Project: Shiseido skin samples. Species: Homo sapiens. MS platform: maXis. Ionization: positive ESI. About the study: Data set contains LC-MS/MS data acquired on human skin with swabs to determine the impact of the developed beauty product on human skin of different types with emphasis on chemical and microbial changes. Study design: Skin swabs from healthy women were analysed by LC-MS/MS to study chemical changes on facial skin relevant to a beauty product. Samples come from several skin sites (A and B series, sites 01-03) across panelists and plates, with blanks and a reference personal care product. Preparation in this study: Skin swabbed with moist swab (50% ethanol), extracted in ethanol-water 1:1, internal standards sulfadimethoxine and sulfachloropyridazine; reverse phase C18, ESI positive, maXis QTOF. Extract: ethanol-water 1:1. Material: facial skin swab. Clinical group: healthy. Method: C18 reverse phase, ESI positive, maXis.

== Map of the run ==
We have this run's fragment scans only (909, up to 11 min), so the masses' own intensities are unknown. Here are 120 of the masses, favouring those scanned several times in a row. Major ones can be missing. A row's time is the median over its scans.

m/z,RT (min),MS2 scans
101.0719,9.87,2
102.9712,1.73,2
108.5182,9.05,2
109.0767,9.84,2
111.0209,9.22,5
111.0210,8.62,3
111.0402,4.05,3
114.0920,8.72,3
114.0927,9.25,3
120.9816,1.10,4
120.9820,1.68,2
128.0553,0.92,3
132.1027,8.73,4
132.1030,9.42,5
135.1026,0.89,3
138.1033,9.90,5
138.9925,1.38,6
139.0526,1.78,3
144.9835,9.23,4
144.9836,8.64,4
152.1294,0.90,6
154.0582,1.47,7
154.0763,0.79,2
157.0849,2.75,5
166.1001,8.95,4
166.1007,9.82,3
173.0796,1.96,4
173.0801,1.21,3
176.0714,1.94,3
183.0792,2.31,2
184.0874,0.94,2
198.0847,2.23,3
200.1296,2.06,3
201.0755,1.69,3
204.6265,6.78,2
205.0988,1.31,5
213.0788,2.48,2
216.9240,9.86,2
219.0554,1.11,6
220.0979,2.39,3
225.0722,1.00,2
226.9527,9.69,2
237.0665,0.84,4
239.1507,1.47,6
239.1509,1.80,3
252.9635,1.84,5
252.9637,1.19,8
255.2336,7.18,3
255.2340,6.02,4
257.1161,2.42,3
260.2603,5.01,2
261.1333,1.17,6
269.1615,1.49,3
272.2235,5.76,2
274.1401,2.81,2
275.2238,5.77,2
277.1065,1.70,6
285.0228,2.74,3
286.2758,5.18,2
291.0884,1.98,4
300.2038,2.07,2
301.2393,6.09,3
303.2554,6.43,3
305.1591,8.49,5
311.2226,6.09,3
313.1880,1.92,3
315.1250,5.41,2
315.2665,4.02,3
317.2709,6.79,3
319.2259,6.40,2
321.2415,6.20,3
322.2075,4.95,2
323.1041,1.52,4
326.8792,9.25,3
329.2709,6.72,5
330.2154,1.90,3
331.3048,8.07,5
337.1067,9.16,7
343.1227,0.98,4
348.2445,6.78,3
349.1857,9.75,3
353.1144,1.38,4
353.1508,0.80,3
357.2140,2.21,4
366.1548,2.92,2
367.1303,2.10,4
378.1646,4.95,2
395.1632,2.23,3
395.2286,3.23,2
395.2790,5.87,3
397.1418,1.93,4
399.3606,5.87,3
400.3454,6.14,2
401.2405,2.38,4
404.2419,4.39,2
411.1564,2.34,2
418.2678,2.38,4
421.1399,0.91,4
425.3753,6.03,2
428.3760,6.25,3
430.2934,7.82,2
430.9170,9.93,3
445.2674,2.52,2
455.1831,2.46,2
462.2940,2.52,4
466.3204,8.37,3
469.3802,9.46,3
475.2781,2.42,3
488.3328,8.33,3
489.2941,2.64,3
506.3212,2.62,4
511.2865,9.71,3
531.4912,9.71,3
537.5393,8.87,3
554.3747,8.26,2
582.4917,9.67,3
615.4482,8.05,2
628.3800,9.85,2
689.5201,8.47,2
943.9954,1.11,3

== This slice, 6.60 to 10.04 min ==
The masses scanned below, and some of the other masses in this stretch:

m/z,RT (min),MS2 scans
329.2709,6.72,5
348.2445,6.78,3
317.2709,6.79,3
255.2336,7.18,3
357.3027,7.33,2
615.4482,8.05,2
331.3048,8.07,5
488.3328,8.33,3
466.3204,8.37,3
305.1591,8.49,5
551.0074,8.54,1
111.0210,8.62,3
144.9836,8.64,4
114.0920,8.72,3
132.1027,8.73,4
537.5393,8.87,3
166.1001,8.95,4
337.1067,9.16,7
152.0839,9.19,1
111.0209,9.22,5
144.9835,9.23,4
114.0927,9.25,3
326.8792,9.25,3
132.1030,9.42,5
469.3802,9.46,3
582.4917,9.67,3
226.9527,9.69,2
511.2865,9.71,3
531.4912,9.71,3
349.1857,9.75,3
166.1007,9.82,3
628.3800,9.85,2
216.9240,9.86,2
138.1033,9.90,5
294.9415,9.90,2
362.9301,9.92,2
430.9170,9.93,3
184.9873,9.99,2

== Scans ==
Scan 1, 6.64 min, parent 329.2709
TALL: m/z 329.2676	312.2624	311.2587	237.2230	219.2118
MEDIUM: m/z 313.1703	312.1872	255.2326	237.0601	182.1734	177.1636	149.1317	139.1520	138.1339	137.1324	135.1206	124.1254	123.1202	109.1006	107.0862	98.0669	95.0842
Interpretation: Composition C19H37O4+; not identified further. (p = 0.91).
Peak assignments:
- 95.0842 = C7H11+
- 107.0862 = C8H11+
- 109.1006 = C8H13+
- 137.1324 = C10H17+
- 149.1317 = C11H17+
- 177.1636 = C13H21+
- 219.2118 = C16H27+
- 237.2230 = C16H29O+ loss of C3H8O3
- 255.2326 = C16H31O2+ loss of C3H6O2
- 311.2587 = C19H35O3+ loss of H2O
- 329.2676 = precursor

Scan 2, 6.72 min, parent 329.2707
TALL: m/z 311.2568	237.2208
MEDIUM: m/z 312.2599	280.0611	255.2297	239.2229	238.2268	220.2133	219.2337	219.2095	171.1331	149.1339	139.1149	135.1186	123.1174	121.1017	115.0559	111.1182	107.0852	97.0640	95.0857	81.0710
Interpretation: Composition C19H37O4+; not identified further. (p = 1.00).
Peak assignments:
- 81.0710 = C6H9+
- 95.0857 = C7H11+
- 97.0640 = C6H9O+
- 107.0852 = C8H11+
- 111.1182 = C8H15+
- 115.0559 = C9H7+
- 121.1017 = C9H13+
- 123.1174 = C9H15+
- 135.1186 = C10H15+
- 149.1339 = C11H17+
- 219.2095 = C16H27+
- 237.2208 = C16H29O+ loss of C3H8O3
- 255.2297 = C16H31O2+ loss of C3H6O2
- 311.2568 = C19H35O3+ loss of H2O

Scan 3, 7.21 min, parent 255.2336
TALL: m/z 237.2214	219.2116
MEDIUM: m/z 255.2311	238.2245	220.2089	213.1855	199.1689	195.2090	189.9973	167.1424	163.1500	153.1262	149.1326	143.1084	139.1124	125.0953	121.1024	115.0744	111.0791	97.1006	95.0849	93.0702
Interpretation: Ion C16H31O2+, likely [M+H]+ of C16H30O2; structure open. (p = 0.85).
Peak assignments:
- 93.0702 = C7H9+
- 95.0849 = C7H11+
- 97.1006 = C7H13+
- 111.0791 = C7H11O+
- 115.0744 = C6H11O2+
- 121.1024 = C9H13+
- 125.0953 = C8H13O+
- 139.1124 = C9H15O+
- 143.1084 = C8H15O2+
- 153.1262 = C10H17O+
- 167.1424 = C11H19O+ loss of C5H12O
- 195.2090 = C14H27+ loss of C2H4O2
- 199.1689 = C12H23O2+ loss of C4H8
- 213.1855 = C13H25O2+ loss of C3H6
- 219.2116 = C16H27+ loss of 2 H2O
- 237.2214 = C16H29O+ loss of H2O
- 255.2311 = precursor

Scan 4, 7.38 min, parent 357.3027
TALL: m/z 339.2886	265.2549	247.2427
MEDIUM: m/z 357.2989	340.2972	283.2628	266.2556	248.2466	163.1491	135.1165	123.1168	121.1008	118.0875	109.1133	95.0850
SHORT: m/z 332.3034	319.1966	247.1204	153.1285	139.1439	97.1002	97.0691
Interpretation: Ion C21H41O4+, likely [M+H]+ of C21H40O4; structure open. (p = 0.95).
Peak assignments:
- 95.0850 = C7H11+
- 121.1008 = C9H13+
- 123.1168 = C9H15+
- 135.1165 = C10H15+
- 163.1491 = C12H19+
- 247.2427 = C18H31+
- 265.2549 = C18H33O+ loss of C3H8O3
- 283.2628 = C18H35O2+ loss of C3H6O2
- 339.2886 = C21H39O3+ loss of H2O
- 357.2989 = precursor

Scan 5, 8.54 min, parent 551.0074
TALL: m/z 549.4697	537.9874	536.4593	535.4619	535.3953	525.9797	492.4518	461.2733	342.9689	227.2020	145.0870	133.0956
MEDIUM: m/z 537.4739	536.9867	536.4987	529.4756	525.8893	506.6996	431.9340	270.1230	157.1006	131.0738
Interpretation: Small ions: 133.0956 C5H13N2O2+. Formula: undetermined. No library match.

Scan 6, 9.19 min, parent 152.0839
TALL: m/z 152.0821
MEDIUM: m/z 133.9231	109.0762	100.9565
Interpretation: Tentative composition C7H10N3O+. A better scan would help confirm this.

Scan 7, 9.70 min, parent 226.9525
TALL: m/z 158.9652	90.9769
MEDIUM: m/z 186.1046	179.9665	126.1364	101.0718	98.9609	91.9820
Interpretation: Likely salt cluster ion. A better scan would help confirm this. (p = 0.95)

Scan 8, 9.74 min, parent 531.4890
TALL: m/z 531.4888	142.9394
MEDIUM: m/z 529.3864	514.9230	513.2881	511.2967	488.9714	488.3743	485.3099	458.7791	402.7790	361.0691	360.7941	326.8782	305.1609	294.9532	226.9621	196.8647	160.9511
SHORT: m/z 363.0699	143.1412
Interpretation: Composition C32H64N2NaO2+; not identified further. Another ion of the same compound would help confirm this. Some main peaks are unassigned, so the spectrum may be mixed.

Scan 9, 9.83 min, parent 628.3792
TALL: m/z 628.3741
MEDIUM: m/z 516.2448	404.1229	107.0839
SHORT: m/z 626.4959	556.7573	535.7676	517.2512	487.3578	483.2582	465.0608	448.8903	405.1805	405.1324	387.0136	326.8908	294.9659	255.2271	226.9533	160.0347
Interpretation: Tentatively Bemotrizinol, CCCCC(CC)COc1ccc(-c2nc(-c3ccc(OC)cc3)nc(-c3ccc(OCC(CC)CCCC)cc3O)n2)c(O)c1 or a related isomer (C38H49N3O5, [M+H]+). (p = 0.55).
Structure candidates for C38H49N3O5 [M+H]+, most likely first:
- Bemotrizinol, CCCCC(CC)COc1ccc(-c2nc(-c3ccc(OC)cc3)nc(-c3ccc(OCC(CC)CCCC)cc3O)n2)c(O)c1 (0.33)
- other (0.67)
Peak assignments:
- 107.0839 = C8H11+
- 160.0347 = C4H6N3O4+
- 404.1229 = C22H18N3O5+
- 405.1805 = C24H25N2O4+
- 483.2582 = C32H35O4+
- 516.2448 = C30H34N3O5+
- 628.3741 = precursor

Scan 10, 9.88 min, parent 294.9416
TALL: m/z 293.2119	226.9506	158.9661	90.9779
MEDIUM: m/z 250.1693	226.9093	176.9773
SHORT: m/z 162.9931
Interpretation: Likely salt cluster ion. (p = 0.97)

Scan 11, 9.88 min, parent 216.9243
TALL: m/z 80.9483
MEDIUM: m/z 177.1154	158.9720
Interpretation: Reads as salt cluster ion (C2H2O4ClNa4+). A better scan would help confirm this. (p = 0.95)

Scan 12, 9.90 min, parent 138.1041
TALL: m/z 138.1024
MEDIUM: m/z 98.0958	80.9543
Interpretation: Ion C7H12N3+, likely [M+H]+ of C7H11N3; structure open. A better scan would help confirm this. (p = 0.80).
Structure candidates for C7H11N3 [M+H]+, most likely first:
- 2,3,4,6,7,8-hexahydropyrido[3,2-d]pyrimidine, C1CN=C2CNCN=C2C1 (0.20)
- 2,4,7-trimethyl-6H-1,3,5-triazepine, CC1=NC(C)=NC(C)=NC1 (0.07)
- 2-methyl-4,5,6,7-tetrahydropyrazolo[4,3-c]pyridine, Cn1cc2c(n1)CCNC2 (0.05)
- other (0.68)
Peak assignments:
- 98.0958 = C6H12N+ loss of CN2
- 138.1024 = precursor

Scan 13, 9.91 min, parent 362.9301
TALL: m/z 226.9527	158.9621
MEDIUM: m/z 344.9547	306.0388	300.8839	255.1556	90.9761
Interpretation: Likely salt cluster ion. A better scan would help confirm this. (p = 0.77)

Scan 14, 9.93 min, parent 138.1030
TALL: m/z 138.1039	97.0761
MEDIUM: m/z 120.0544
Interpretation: Composition C7H12N3+; not identified further. A better scan would help confirm this. (p = 0.96).
Peak assignments:
- 97.0761 = C5H9N2+ loss of C2H3N
- 138.1039 = precursor

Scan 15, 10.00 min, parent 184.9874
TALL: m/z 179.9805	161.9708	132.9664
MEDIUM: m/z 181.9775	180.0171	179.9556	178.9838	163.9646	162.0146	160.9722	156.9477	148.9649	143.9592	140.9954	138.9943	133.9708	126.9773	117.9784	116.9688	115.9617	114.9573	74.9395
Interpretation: Likely inorganic or metal-containing ion. A better scan would help confirm this. (p = 0.77)

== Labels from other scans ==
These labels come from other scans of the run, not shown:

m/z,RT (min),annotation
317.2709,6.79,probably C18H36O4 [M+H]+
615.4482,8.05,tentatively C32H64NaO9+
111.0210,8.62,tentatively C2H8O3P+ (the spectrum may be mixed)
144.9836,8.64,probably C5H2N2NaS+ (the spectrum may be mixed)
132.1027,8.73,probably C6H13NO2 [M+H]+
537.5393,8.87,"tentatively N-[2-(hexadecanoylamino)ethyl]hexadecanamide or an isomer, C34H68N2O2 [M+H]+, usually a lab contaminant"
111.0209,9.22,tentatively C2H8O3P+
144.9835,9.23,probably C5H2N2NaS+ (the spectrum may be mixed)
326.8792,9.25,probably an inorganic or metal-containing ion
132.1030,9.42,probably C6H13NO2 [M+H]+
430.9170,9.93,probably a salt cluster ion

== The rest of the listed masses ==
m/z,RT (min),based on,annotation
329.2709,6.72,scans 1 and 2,C19H37O4+
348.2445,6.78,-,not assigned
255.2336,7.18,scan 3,probably C16H30O2 [M+H]+
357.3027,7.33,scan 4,probably C21H40O4 [M+H]+
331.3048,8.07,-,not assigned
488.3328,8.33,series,"likely an ethoxylated polymer, in a series with steps of C2H4O"
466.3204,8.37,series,"likely an ethoxylated polymer, in a series with steps of C2H4O"
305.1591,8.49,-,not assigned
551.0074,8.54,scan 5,not assigned
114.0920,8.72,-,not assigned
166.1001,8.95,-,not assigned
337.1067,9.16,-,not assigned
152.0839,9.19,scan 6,tentatively C7H10N3O+
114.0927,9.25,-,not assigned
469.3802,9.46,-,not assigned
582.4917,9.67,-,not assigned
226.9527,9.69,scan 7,probably a salt cluster ion
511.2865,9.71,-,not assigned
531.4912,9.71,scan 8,probably C32H64N2NaO2+ (the spectrum may be mixed)
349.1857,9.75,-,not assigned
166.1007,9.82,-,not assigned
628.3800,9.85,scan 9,"tentatively Bemotrizinol or an isomer, C38H49N3O5 [M+H]+, usually a lab contaminant"
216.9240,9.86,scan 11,probably a salt cluster ion
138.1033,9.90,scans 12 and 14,probably C7H11N3 [M+H]+
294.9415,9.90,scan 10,probably a salt cluster ion
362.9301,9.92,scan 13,probably a salt cluster ion
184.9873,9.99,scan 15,probably an inorganic or metal-containing ion